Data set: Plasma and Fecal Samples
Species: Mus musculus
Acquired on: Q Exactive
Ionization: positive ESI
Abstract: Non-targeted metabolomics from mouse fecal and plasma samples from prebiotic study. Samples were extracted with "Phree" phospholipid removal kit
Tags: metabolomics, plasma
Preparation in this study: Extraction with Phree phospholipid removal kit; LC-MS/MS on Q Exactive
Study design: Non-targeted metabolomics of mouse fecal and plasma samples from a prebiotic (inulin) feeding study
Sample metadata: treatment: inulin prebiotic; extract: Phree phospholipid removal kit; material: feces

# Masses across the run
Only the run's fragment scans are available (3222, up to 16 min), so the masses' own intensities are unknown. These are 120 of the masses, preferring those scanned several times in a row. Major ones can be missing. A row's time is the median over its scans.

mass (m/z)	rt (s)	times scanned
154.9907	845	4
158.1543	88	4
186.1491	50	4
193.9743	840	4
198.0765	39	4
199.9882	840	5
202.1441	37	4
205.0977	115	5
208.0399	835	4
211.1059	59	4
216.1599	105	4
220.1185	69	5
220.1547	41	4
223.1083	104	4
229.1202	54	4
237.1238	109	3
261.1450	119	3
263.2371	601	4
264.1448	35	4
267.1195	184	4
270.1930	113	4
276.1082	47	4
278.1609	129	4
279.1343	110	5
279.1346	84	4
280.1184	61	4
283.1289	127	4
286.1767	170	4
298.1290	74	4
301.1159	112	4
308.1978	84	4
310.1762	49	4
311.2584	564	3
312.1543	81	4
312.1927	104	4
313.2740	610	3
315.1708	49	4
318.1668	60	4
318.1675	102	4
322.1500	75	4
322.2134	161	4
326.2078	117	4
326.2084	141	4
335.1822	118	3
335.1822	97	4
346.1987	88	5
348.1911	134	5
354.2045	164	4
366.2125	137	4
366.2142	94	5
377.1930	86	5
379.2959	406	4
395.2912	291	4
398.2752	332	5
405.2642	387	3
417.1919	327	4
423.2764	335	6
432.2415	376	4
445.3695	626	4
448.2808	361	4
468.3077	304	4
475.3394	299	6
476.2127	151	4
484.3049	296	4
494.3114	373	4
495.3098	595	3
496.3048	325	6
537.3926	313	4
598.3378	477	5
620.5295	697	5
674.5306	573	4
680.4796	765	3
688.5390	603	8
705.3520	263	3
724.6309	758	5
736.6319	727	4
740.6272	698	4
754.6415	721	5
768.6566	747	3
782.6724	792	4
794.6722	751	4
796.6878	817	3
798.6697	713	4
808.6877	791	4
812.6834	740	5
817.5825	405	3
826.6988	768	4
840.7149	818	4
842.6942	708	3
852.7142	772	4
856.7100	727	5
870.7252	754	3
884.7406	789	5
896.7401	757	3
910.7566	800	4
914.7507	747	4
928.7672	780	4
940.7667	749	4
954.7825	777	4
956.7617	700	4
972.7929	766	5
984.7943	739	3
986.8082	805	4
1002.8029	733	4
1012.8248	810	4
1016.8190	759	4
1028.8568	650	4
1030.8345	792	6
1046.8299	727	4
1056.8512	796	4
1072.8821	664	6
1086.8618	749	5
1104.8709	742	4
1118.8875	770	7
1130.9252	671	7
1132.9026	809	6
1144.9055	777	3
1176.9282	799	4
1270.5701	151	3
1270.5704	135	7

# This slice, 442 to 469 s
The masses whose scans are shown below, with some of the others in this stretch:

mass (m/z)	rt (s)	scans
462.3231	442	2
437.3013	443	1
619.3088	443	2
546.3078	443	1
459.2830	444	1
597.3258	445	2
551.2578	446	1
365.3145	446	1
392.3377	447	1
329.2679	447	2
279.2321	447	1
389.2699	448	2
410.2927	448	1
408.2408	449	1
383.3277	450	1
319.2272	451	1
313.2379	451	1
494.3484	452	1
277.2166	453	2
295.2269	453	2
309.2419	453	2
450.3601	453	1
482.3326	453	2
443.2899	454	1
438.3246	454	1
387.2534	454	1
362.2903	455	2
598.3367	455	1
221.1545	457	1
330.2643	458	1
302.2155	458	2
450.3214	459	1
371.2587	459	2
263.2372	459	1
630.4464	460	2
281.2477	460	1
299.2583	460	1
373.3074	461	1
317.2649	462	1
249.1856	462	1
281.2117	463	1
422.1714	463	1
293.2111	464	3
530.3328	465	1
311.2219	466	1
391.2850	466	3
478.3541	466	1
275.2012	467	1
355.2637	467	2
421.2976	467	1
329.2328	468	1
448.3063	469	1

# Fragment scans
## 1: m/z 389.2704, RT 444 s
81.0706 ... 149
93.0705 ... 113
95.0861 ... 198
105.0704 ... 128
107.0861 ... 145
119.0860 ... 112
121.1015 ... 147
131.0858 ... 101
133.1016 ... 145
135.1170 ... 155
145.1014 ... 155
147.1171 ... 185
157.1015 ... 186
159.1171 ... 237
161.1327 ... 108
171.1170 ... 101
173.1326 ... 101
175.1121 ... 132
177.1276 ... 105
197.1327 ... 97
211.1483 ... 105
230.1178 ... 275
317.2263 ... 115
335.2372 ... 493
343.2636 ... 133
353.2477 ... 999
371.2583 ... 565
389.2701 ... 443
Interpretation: Ion formula C24H37O4+; adduct and structure open. Estimated probability 1.00. Class: Steroids and steroid derivatives.
Peaks:
  81.0706: C6H9+
  93.0705: C7H9+
  95.0861: C7H11+
  105.0704: C8H9+
  107.0861: C8H11+
  119.0860: C9H11+
  121.1015: C9H13+
  131.0858: C10H11+
  133.1016: C10H13+
  135.1170: C10H15+
  145.1014: C11H13+
  147.1171: C11H15+
  157.1015: C12H13+
  159.1171: C12H15+
  161.1327: C12H17+
  171.1170: C13H15+
  173.1326: C13H17+
  175.1121: C12H15O+
  177.1276: C12H17O+
  197.1327: C15H17+
  211.1483: C16H19+
  317.2263: C24H29+
  335.2372: C24H31O+ (loss of 3 H2O)
  343.2636: C23H35O2+ (loss of CH2O2)
  353.2477: C24H33O2+ (loss of 2 H2O)
  371.2583: C24H35O3+ (loss of H2O)
  389.2701: C24H37O4+ (precursor)

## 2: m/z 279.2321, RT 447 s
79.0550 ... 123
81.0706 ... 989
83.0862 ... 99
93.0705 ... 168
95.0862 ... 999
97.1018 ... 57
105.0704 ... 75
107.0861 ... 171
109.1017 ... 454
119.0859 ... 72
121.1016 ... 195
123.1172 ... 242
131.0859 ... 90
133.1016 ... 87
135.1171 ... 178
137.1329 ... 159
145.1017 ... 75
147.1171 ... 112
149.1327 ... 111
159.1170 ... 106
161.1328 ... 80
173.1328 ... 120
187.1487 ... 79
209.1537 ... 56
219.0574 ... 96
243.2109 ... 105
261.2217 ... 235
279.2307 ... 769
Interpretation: [M+H]+ of FA 18:3, C18H30O2; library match, given at the level the spectrum supports. Class: fatty acid.
Peaks:
  79.0550: C6H7+
  81.0706: C6H9+
  83.0862: C6H11+
  93.0705: C7H9+
  95.0862: C7H11+
  97.1018: C7H13+
  105.0704: C8H9+
  107.0861: C8H11+
  109.1017: C8H13+
  119.0859: C9H11+
  121.1016: C9H13+
  123.1172: C9H15+
  131.0859: C10H11+
  133.1016: C10H13+
  135.1171: C10H15+
  137.1329: C10H17+
  145.1017: C11H13+
  147.1171: C11H15+
  149.1327: C11H17+
  161.1328: C12H17+
  209.1537: C13H21O2+ (loss of C5H10)
  243.2109: C18H27+ (loss of 2 H2O)
  261.2217: C18H29O+ (loss of H2O)
  279.2307: C18H31O2+ (precursor)

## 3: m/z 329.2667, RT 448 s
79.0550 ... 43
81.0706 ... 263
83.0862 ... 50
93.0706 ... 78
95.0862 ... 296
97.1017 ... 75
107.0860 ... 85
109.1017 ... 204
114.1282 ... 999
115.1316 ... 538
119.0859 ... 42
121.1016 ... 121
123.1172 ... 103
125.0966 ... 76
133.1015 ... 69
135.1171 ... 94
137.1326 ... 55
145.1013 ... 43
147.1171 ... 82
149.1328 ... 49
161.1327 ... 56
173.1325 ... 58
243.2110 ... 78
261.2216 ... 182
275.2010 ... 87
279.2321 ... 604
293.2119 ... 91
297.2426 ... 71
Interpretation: Small ions: 125.0966 C8H13O+, 123.1172 C9H15+, 121.1016 C9H13+, 114.1282 C7H16N+, 109.1017 C8H13+, 107.0860 C8H11+, 97.1017 C7H13+, 95.0862 C7H11+, 93.0706 C7H9+, 83.0862 C6H11+, 81.0706 C6H9+.

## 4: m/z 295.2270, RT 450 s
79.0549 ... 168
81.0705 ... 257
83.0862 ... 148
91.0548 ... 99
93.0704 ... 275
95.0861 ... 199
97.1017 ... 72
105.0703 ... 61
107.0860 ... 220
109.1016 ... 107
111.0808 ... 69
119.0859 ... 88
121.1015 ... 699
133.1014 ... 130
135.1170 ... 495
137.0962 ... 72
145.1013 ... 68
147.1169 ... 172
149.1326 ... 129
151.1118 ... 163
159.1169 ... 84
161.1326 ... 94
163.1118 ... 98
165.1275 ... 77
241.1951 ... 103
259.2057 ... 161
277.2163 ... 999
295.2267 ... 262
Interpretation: Ion formula C18H31O3+; adduct and structure open. Estimated probability 1.00.
Peaks:
  79.0549: C6H7+
  81.0705: C6H9+
  83.0862: C6H11+
  91.0548: C7H7+
  93.0704: C7H9+
  95.0861: C7H11+
  97.1017: C7H13+
  105.0703: C8H9+
  107.0860: C8H11+
  109.1016: C8H13+
  111.0808: C7H11O+
  119.0859: C9H11+
  121.1015: C9H13+
  133.1014: C10H13+
  135.1170: C10H15+
  137.0962: C9H13O+
  145.1013: C11H13+
  147.1169: C11H15+
  149.1326: C11H17+
  151.1118: C10H15O+
  159.1169: C12H15+
  161.1326: C12H17+
  163.1118: C11H15O+
  165.1275: C11H17O+
  241.1951: C18H25+ (loss of 3 H2O)
  259.2057: C18H27O+ (loss of 2 H2O)
  277.2163: C18H29O2+ (loss of H2O)
  295.2267: C18H31O3+ (precursor)

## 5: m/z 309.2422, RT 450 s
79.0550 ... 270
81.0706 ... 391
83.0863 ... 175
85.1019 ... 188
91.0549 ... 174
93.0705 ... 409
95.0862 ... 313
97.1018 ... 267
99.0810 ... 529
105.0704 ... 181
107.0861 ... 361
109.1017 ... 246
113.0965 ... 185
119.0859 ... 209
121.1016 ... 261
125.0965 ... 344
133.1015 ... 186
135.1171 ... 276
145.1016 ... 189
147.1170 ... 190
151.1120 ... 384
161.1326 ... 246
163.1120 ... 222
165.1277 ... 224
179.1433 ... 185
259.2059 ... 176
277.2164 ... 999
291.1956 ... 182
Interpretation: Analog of FA 18:3;O; mass difference +14.0157, +CH2. Formula C19H32O3, [M+H]+. Treat the relationship as a lead only.
Peaks:
  79.0550: C6H7+
  81.0706: C6H9+
  83.0863: C6H11+
  85.1019: C6H13+
  91.0549: C7H7+
  93.0705: C7H9+
  95.0862: C7H11+
  97.1018: C7H13+
  99.0810: C6H11O+
  105.0704: C8H9+
  107.0861: C8H11+
  109.1017: C8H13+
  113.0965: C7H13O+
  119.0859: C9H11+
  121.1016: C9H13+
  125.0965: C8H13O+
  133.1015: C10H13+
  135.1171: C10H15+
  145.1016: C11H13+
  147.1170: C11H15+
  151.1120: C10H15O+
  161.1326: C12H17+
  163.1120: C11H15O+
  165.1277: C11H17O+
  179.1433: C12H19O+
  277.2164: C18H29O2+ (loss of CH4O)

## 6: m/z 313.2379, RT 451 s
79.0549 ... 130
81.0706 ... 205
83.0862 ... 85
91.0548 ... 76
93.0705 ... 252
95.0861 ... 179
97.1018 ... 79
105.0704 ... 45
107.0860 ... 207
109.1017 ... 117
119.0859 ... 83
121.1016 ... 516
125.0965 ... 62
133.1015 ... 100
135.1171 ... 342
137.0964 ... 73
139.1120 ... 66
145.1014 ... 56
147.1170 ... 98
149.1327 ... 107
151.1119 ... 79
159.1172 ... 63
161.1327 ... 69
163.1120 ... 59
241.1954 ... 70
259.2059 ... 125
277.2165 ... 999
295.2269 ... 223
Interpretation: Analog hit: FA 18:2;O3 | [M+H-H2O]+ | delta +2.0157 | +H2. That gives C18H33O4+. Probably two more hydrogens (a reduced form); the site is not known. The link is tentative.
Peaks:
  79.0549: C6H7+
  81.0706: C6H9+
  83.0862: C6H11+
  91.0548: C7H7+
  93.0705: C7H9+
  95.0861: C7H11+
  97.1018: C7H13+
  105.0704: C8H9+
  107.0860: C8H11+
  109.1017: C8H13+
  119.0859: C9H11+
  121.1016: C9H13+
  125.0965: C8H13O+
  133.1015: C10H13+
  135.1171: C10H15+
  137.0964: C9H13O+
  139.1120: C9H15O+
  145.1014: C11H13+
  147.1170: C11H15+
  149.1327: C11H17+
  151.1119: C10H15O+
  159.1172: C12H15+
  161.1327: C12H17+
  163.1120: C11H15O+
  241.1954: C18H25+
  259.2059: C18H27O+ (loss of 3 H2O)
  277.2165: C18H29O2+ (loss of 2 H2O)
  295.2269: C18H31O3+ (loss of H2O)

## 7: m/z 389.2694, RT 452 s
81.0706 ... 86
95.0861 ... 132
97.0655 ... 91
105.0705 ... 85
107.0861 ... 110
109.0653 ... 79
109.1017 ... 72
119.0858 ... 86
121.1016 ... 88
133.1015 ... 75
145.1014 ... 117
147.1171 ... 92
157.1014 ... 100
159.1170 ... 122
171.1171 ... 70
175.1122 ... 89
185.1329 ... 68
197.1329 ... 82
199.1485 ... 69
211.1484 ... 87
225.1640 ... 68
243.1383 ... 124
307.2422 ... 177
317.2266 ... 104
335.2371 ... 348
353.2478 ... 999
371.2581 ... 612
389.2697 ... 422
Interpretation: Ion formula C24H37O4+; adduct and structure open. Estimated probability 1.00. Class: Steroids and steroid derivatives.
Peaks:
  81.0706: C6H9+
  95.0861: C7H11+
  97.0655: C6H9O+
  105.0705: C8H9+
  107.0861: C8H11+
  109.0653: C7H9O+
  109.1017: C8H13+
  119.0858: C9H11+
  121.1016: C9H13+
  133.1015: C10H13+
  145.1014: C11H13+
  147.1171: C11H15+
  157.1014: C12H13+
  159.1170: C12H15+
  171.1171: C13H15+
  175.1122: C12H15O+
  185.1329: C14H17+
  197.1329: C15H17+
  199.1485: C15H19+
  211.1484: C16H19+
  225.1640: C17H21+
  243.1383: C16H19O2+
  307.2422: C23H31+
  317.2266: C24H29+
  335.2371: C24H31O+ (loss of 3 H2O)
  353.2478: C24H33O2+ (loss of 2 H2O)
  371.2581: C24H35O3+ (loss of H2O)
  389.2697: C24H37O4+ (precursor)

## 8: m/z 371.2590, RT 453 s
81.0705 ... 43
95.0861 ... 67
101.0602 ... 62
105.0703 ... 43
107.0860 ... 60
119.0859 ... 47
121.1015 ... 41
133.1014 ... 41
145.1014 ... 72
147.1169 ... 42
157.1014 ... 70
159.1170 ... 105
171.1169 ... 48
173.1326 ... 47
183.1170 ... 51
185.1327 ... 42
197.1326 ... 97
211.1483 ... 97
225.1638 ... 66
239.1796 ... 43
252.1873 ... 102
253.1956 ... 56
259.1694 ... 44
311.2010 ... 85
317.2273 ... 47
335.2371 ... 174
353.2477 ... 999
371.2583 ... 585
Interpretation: Ion formula C24H35O3+; adduct and structure open. Estimated probability 1.00. Class: Steroids and steroid derivatives. May be an in-source fragment.
Peaks:
  81.0705: C6H9+
  95.0861: C7H11+
  101.0602: C5H9O2+
  105.0703: C8H9+
  107.0860: C8H11+
  119.0859: C9H11+
  121.1015: C9H13+
  133.1014: C10H13+
  145.1014: C11H13+
  147.1169: C11H15+
  157.1014: C12H13+
  159.1170: C12H15+
  171.1169: C13H15+
  173.1326: C13H17+
  183.1170: C14H15+
  185.1327: C14H17+
  197.1326: C15H17+
  211.1483: C16H19+
  225.1638: C17H21+
  239.1796: C18H23+
  252.1873: C19H24+•
  253.1956: C19H25+
  259.1694: C17H23O2+
  311.2010: C21H27O2+ (loss of C3H8O)
  317.2273: C24H29+ (loss of 3 H2O)
  335.2371: C24H31O+ (loss of 2 H2O)
  353.2477: C24H33O2+ (loss of H2O)
  371.2583: C24H35O3+ (precursor)

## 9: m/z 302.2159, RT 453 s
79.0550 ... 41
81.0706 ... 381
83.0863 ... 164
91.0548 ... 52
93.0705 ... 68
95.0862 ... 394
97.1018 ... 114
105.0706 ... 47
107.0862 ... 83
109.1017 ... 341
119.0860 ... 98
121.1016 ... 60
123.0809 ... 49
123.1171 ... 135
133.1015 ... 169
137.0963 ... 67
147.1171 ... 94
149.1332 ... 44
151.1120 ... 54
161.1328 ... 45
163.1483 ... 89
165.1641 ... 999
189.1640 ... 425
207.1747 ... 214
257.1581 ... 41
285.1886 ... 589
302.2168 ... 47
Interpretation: Ion formula C16H32NO2S+; adduct and structure open. Estimated probability 0.97.
Peaks:
  79.0550: C6H7+
  81.0706: C6H9+
  83.0863: C6H11+
  91.0548: C7H7+
  93.0705: C7H9+
  95.0862: C7H11+
  97.1018: C7H13+
  105.0706: C8H9+
  107.0862: C8H11+
  109.1017: C8H13+
  119.0860: C9H11+
  121.1016: C9H13+
  123.0809: C8H11O+
  123.1171: C9H15+
  133.1015: C10H13+
  137.0963: C9H13O+
  147.1171: C11H15+
  149.1332: C11H17+
  151.1120: C10H15O+
  161.1328: C12H17+
  163.1483: C12H19+
  165.1641: C12H21+
  189.1640: C14H21+
  207.1747: C14H23O+
  257.1581: C14H25O2S+ (loss of C2H7N)
  285.1886: C16H29O2S+ (loss of NH3)
  302.2168: C16H32NO2S+ (precursor)

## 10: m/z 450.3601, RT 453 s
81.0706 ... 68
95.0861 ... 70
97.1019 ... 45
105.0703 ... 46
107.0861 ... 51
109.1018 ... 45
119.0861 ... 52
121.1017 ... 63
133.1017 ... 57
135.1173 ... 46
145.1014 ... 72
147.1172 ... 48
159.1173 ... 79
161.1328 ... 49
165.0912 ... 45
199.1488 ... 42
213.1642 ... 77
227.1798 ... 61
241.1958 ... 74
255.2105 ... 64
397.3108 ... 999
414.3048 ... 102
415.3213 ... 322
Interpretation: C27H48NO4+; most likely C27H44O4 as [M+NH4]+. No structure assigned. Estimated probability 0.88. Class: Steroids and steroid derivatives.
Possible structures for C27H44O4 [M+NH4]+ (probability):
  3beta,7alpha-Dihydroxy-5-cholestenoate, CC(CCCC(C)C1CCC2C3C(O)C=C4CC(O)CCC4(C)C3CCC12C)C(=O)O: 0.17
  CC(CCCC(C)C1CCC2C3=CCC4CC(O)CCC4(C)C3CC(O)C21C)C(=O)O (in silico): 0.03
  other: 0.80
Peaks:
  81.0706: C6H9+
  95.0861: C7H11+
  97.1019: C7H13+
  105.0703: C8H9+
  107.0861: C8H11+
  109.1018: C8H13+
  119.0861: C9H11+
  121.1017: C9H13+
  133.1017: C10H13+
  135.1173: C10H15+
  145.1014: C11H13+
  147.1172: C11H15+
  159.1173: C12H15+
  161.1328: C12H17+
  165.0912: C10H13O2+
  199.1488: C15H19+
  213.1642: C16H21+
  227.1798: C17H23+
  241.1958: C18H25+
  397.3108: C27H41O2+ (loss of 2 H2O + NH3)
  415.3213: C27H43O3+ (loss of H2O + NH3)

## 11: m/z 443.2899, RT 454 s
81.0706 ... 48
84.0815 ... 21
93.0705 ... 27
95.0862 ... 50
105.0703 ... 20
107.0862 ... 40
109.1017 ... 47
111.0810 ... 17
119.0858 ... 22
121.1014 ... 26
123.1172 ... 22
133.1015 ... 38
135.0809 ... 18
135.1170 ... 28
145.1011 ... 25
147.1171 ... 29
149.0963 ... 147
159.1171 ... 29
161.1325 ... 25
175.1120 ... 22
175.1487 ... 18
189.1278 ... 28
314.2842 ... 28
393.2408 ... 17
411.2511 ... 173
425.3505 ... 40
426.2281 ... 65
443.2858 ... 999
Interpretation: Small ions: 161.1325 C12H17+, 159.1171 C12H15+, 147.1171 C11H15+, 145.1011 C11H13+, 135.1170 C10H15+, 135.0809 C9H11O+, 133.1015 C10H13+, 123.1172 C9H15+, 121.1014 C9H13+, 119.0858 C9H11+, 111.0810 C7H11O+, 109.1017 C8H13+, 107.0862 C8H11+, 105.0703 C8H9+, 95.0862 C7H11+, 93.0705 C7H9+, 84.0815 C5H10N+, 81.0706 C6H9+.

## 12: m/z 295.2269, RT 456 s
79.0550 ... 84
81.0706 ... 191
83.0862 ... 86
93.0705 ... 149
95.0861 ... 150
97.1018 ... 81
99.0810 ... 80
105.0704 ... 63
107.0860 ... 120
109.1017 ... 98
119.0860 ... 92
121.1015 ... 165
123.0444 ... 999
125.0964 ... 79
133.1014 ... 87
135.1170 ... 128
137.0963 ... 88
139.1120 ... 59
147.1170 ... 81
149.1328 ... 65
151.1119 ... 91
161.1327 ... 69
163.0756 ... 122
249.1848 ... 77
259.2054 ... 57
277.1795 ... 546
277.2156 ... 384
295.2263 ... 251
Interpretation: Ion formula C18H31O3+; adduct and structure open. Estimated probability 0.99.
Peaks:
  79.0550: C6H7+
  81.0706: C6H9+
  83.0862: C6H11+
  93.0705: C7H9+
  95.0861: C7H11+
  97.1018: C7H13+
  99.0810: C6H11O+
  105.0704: C8H9+
  107.0860: C8H11+
  109.1017: C8H13+
  119.0860: C9H11+
  121.1015: C9H13+
  123.0444: C7H7O2+
  125.0964: C8H13O+
  133.1014: C10H13+
  135.1170: C10H15+
  137.0963: C9H13O+
  139.1120: C9H15O+
  147.1170: C11H15+
  149.1328: C11H17+
  151.1119: C10H15O+
  161.1327: C12H17+
  249.1848: C16H25O2+ (loss of C2H6O)
  259.2054: C18H27O+ (loss of 2 H2O)
  277.2156: C18H29O2+ (loss of H2O)
  295.2263: C18H31O3+ (precursor)

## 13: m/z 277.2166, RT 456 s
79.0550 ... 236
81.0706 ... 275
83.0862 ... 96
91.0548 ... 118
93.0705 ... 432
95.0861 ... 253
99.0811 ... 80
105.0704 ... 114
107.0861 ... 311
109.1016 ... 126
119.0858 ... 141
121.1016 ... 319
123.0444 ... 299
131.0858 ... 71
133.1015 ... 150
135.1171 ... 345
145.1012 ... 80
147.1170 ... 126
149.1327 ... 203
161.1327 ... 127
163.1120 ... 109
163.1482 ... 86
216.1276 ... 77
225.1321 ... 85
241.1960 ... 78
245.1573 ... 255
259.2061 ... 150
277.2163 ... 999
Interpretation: Ion formula C18H29O2+; adduct and structure open. Estimated probability 1.00.
Peaks:
  79.0550: C6H7+
  81.0706: C6H9+
  83.0862: C6H11+
  91.0548: C7H7+
  93.0705: C7H9+
  95.0861: C7H11+
  99.0811: C6H11O+
  105.0704: C8H9+
  107.0861: C8H11+
  109.1016: C8H13+
  119.0858: C9H11+
  121.1016: C9H13+
  123.0444: C7H7O2+
  131.0858: C10H11+
  133.1015: C10H13+
  135.1171: C10H15+
  145.1012: C11H13+
  147.1170: C11H15+
  149.1327: C11H17+
  161.1327: C12H17+
  163.1120: C11H15O+
  163.1482: C12H19+
  241.1960: C18H25+ (loss of 2 H2O)
  259.2061: C18H27O+ (loss of H2O)
  277.2163: C18H29O2+ (precursor)

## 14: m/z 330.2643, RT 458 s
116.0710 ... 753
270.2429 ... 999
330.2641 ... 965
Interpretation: Ion formula C18H36NO4+; adduct and structure open. Estimated probability 1.00. Class: Carboxylic acids and derivatives.
Possible structures for C18H35NO4 [M+H]+ (probability):
  3-[2-carboxyethyl(dodecyl)amino]propanoic acid, CCCCCCCCCCCCN(CCC(=O)O)CCC(=O)O: 0.07
  CCCCCCCCCCCCNC(C(=O)O)C(C)OC(C)=O: 0.05
  other: 0.88
Peaks:
  116.0710: C5H10NO2+
  270.2429: C16H32NO2+ (loss of C2H4O2)
  330.2641: C18H36NO4+ (precursor)

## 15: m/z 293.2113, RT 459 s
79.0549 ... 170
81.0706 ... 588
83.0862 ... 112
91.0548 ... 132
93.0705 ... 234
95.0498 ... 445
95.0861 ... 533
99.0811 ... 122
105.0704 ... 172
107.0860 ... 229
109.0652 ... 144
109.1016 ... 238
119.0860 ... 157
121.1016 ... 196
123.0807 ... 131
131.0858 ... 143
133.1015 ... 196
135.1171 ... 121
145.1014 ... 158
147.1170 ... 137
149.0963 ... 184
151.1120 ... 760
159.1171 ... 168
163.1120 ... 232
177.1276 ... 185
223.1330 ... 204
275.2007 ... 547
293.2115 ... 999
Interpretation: Ion formula C18H29O3+; adduct and structure open. Estimated probability 1.00. Class: Fatty Acyls.
Peaks:
  79.0549: C6H7+
  81.0706: C6H9+
  83.0862: C6H11+
  91.0548: C7H7+
  93.0705: C7H9+
  95.0498: C6H7O+
  95.0861: C7H11+
  99.0811: C6H11O+
  105.0704: C8H9+
  107.0860: C8H11+
  109.0652: C7H9O+
  109.1016: C8H13+
  119.0860: C9H11+
  121.1016: C9H13+
  123.0807: C8H11O+
  131.0858: C10H11+
  133.1015: C10H13+
  135.1171: C10H15+
  145.1014: C11H13+
  147.1170: C11H15+
  149.0963: C10H13O+
  151.1120: C10H15O+
  159.1171: C12H15+
  163.1120: C11H15O+
  177.1276: C12H17O+
  223.1330: C13H19O3+ (loss of C5H10)
  275.2007: C18H27O2+ (loss of H2O)
  293.2115: C18H29O3+ (precursor)

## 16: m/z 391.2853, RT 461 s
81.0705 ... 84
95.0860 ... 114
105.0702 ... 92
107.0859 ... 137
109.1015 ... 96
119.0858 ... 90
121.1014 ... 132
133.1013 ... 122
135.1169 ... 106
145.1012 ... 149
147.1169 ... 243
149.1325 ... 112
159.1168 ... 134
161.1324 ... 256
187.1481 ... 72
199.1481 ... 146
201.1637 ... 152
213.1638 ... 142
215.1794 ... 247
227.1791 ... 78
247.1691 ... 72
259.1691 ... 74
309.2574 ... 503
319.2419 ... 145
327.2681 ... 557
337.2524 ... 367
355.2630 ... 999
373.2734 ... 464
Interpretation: Putatively 12-Ketolithocholic acid (C24H38O4, [M+H]+): CC(CCC(=O)O)C1CCC2C3CCC4CC(O)CCC4(C)C3CC(=O)C12C. Class: Lipids and lipid-like molecules > Steroids and steroid derivatives.
Peaks:
  95.0860: C7H11+
  105.0702: C8H9+
  107.0859: C8H11+
  109.1015: C8H13+
  119.0858: C9H11+
  121.1014: C9H13+
  133.1013: C10H13+
  135.1169: C10H15+
  145.1012: C11H13+
  147.1169: C11H15+
  149.1325: C11H17+
  159.1168: C12H15+
  161.1324: C12H17+
  187.1481: C14H19+
  199.1481: C15H19+
  201.1637: C15H21+
  213.1638: C16H21+
  215.1794: C16H23+
  227.1791: C17H23+
  247.1691: C16H23O2+
  259.1691: C17H23O2+
  309.2574: C23H33+
  319.2419: C24H31+
  327.2681: C23H35O+ (loss of CH2O2 + H2O)
  337.2524: C24H33O+ (loss of 3 H2O)
  355.2630: C24H35O2+ (loss of 2 H2O)
  373.2734: C24H37O3+ (loss of H2O)

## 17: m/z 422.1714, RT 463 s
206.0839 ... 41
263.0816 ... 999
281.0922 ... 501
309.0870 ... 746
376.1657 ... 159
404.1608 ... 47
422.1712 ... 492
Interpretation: C23H24N3O5+; most likely C23H23N3O5 as [M+H]+. No structure assigned. Estimated probability 0.88.
Possible structures for C23H23N3O5 [M+H]+ (probability):
  CC(C)CC(NC(=O)c1cc2c([nH]c3ccccc32)c(-c2ccc(CO)o2)n1)C(=O)O (in silico): 0.11
  CCC(C)C(NC(=O)c1cc2c([nH]c3ccccc32)c(-c2ccc(CO)o2)n1)C(=O)O (in silico): 0.08
  other: 0.81
Peaks:
  263.0816: C16H11N2O2+
  281.0922: C16H13N2O3+
  309.0870: C17H13N2O4+
  376.1657: C22H22N3O3+ (loss of CH2O2)
  404.1608: C23H22N3O4+ (loss of H2O)
  422.1712: C23H24N3O5+ (precursor)

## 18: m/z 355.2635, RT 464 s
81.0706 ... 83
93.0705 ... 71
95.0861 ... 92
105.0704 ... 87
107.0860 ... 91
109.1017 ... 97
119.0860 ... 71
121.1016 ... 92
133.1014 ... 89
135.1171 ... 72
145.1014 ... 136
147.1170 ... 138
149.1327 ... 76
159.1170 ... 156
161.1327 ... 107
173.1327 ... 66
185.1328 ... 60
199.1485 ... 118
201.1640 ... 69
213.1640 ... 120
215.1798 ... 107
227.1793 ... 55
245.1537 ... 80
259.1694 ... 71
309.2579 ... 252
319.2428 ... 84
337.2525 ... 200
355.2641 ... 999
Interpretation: Ion formula C24H35O2+; adduct and structure open. Estimated probability 1.00. Class: Steroids and steroid derivatives.
Peaks:
  81.0706: C6H9+
  93.0705: C7H9+
  95.0861: C7H11+
  105.0704: C8H9+
  107.0860: C8H11+
  109.1017: C8H13+
  119.0860: C9H11+
  121.1016: C9H13+
  133.1014: C10H13+
  135.1171: C10H15+
  145.1014: C11H13+
  147.1170: C11H15+
  149.1327: C11H17+
  159.1170: C12H15+
  161.1327: C12H17+
  173.1327: C13H17+
  185.1328: C14H17+
  199.1485: C15H19+
  201.1640: C15H21+
  213.1640: C16H21+
  215.1798: C16H23+
  227.1793: C17H23+
  245.1537: C16H21O2+
  259.1694: C17H23O2+ (loss of C7H12)
  309.2579: C23H33+ (loss of CH2O2)
  319.2428: C24H31+ (loss of 2 H2O)
  337.2525: C24H33O+ (loss of H2O)
  355.2641: C24H35O2+ (precursor)

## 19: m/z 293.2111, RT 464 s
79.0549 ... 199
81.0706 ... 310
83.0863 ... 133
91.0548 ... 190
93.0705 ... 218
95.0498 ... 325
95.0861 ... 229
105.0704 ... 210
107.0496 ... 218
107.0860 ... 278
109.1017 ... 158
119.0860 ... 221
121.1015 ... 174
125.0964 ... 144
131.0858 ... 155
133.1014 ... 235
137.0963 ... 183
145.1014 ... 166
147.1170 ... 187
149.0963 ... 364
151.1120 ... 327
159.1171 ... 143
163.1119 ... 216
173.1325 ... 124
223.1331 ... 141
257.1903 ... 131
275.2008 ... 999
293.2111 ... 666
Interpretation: Ion formula C18H29O3+; adduct and structure open. Estimated probability 1.00. Class: Fatty Acyls.
Peaks:
  79.0549: C6H7+
  81.0706: C6H9+
  83.0863: C6H11+
  91.0548: C7H7+
  93.0705: C7H9+
  95.0498: C6H7O+
  95.0861: C7H11+
  105.0704: C8H9+
  107.0496: C7H7O+
  107.0860: C8H11+
  109.1017: C8H13+
  119.0860: C9H11+
  121.1015: C9H13+
  125.0964: C8H13O+
  131.0858: C10H11+
  133.1014: C10H13+
  137.0963: C9H13O+
  145.1014: C11H13+
  147.1170: C11H15+
  149.0963: C10H13O+
  151.1120: C10H15O+
  159.1171: C12H15+
  163.1119: C11H15O+
  173.1325: C13H17+
  223.1331: C13H19O3+ (loss of C5H10)
  257.1903: C18H25O+ (loss of 2 H2O)
  275.2008: C18H27O2+ (loss of H2O)
  293.2111: C18H29O3+ (precursor)

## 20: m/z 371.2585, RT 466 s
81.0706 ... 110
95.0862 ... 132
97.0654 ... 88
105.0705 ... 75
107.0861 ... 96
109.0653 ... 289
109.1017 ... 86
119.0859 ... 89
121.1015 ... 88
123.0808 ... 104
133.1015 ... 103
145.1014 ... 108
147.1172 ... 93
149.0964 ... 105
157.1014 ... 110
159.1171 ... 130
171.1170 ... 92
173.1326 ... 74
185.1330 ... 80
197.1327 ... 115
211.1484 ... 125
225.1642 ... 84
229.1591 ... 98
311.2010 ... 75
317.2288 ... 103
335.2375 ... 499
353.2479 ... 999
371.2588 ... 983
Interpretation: Ion formula C24H35O3+; adduct and structure open. Estimated probability 1.00. Class: Steroids and steroid derivatives.
Peaks:
  81.0706: C6H9+
  95.0862: C7H11+
  97.0654: C6H9O+
  105.0705: C8H9+
  107.0861: C8H11+
  109.0653: C7H9O+
  109.1017: C8H13+
  119.0859: C9H11+
  121.1015: C9H13+
  123.0808: C8H11O+
  133.1015: C10H13+
  145.1014: C11H13+
  147.1172: C11H15+
  149.0964: C10H13O+
  157.1014: C12H13+
  159.1171: C12H15+
  171.1170: C13H15+
  173.1326: C13H17+
  185.1330: C14H17+
  197.1327: C15H17+
  211.1484: C16H19+
  225.1642: C17H21+
  229.1591: C16H21O+
  311.2010: C21H27O2+ (loss of C3H8O)
  317.2288: C24H29+ (loss of 3 H2O)
  335.2375: C24H31O+ (loss of 2 H2O)
  353.2479: C24H33O2+ (loss of H2O)
  371.2588: C24H35O3+ (precursor)

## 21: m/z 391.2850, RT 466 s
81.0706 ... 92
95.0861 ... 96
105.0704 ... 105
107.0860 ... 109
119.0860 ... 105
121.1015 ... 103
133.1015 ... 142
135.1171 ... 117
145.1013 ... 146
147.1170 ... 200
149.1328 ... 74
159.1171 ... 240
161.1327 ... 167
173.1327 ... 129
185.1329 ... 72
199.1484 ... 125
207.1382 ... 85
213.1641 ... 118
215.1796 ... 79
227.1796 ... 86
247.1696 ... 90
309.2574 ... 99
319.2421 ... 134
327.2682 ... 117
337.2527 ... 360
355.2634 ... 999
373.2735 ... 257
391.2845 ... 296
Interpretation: C24H39O4+; most likely C24H38O4 as [M+H]+. No structure assigned. Estimated probability 0.80. Class: Steroids and steroid derivatives.
Possible structures for C24H38O4 [M+H]+ (probability):
  CC(CCC(=O)O)C1CCC2C3CC(=O)C4CC(O)CCC4(C)C3CCC12C: 0.09
  3beta,7beta-Dihydroxychol-5-en-24-oic Acid, CC(CCC(=O)O)C1CCC2C3C(O)C=C4CC(O)CCC4(C)C3CCC12C: 0.05
  other: 0.86
Peaks:
  81.0706: C6H9+
  95.0861: C7H11+
  105.0704: C8H9+
  107.0860: C8H11+
  119.0860: C9H11+
  121.1015: C9H13+
  133.1015: C10H13+
  135.1171: C10H15+
  145.1013: C11H13+
  147.1170: C11H15+
  149.1328: C11H17+
  159.1171: C12H15+
  161.1327: C12H17+
  173.1327: C13H17+
  185.1329: C14H17+
  199.1484: C15H19+
  207.1382: C13H19O2+
  213.1641: C16H21+
  215.1796: C16H23+
  227.1796: C17H23+
  247.1696: C16H23O2+
  309.2574: C23H33+
  319.2421: C24H31+
  327.2682: C23H35O+ (loss of CH2O2 + H2O)
  337.2527: C24H33O+ (loss of 3 H2O)
  355.2634: C24H35O2+ (loss of 2 H2O)
  373.2735: C24H37O3+ (loss of H2O)
  391.2845: C24H39O4+ (precursor)

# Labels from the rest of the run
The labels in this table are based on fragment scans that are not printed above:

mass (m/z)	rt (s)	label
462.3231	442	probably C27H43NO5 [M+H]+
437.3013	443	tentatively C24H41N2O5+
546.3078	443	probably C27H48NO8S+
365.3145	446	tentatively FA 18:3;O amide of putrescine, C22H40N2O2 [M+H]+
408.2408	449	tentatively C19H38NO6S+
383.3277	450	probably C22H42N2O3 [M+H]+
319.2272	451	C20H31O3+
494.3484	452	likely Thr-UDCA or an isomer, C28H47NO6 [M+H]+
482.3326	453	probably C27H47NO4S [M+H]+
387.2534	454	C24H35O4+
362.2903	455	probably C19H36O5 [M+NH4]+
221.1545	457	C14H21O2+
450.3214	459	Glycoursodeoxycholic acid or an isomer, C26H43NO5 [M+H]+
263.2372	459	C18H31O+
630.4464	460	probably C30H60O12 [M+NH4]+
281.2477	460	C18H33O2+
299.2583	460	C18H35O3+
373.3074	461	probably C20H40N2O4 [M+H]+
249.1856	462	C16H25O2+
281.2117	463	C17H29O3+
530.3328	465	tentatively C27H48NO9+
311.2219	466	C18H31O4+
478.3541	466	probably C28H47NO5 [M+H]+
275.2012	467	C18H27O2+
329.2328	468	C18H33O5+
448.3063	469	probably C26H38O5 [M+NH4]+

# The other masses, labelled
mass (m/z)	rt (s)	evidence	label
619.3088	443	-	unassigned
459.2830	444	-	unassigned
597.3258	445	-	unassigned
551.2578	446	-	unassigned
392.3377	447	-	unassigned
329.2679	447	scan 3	unassigned
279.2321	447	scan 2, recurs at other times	putatively FA 18:3, C18H30O2 [M+H]+ (perhaps background, or a peak's tail)
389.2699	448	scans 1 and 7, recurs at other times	C24H37O4+ (perhaps background, or a peak's tail)
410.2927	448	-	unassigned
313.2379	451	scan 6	C18H33O4+
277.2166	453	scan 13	C18H29O2+
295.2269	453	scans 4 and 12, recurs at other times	C18H31O3+ (perhaps background, or a peak's tail)
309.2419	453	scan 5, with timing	probably [M+H-2H2O]+ of the molecule that gives 362.2903 (C19H36O5)
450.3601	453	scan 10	probably C27H44O4 [M+NH4]+
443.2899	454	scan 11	unassigned
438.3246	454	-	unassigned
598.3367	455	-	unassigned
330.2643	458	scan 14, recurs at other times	C18H36NO4+ (perhaps background, or a peak's tail)
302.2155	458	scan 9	C16H32NO2S+
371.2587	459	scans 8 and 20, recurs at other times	C24H35O3+ (perhaps background, or a peak's tail)
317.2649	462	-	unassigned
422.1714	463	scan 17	probably C23H23N3O5 [M+H]+
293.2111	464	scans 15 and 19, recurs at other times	C18H29O3+ (perhaps background, or a peak's tail)
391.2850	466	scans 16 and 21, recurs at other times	putatively 12-Ketolithocholic acid, C24H38O4 [M+H]+ (perhaps background, or a peak's tail)
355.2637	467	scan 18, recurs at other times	C24H35O2+ (perhaps background, or a peak's tail)
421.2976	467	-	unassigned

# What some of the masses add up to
- At 455 s, 2 masses probably come from one molecule, C19H36O5: 362.2903 [M+NH4]+ and 309.2419 [M+H-2H2O]+.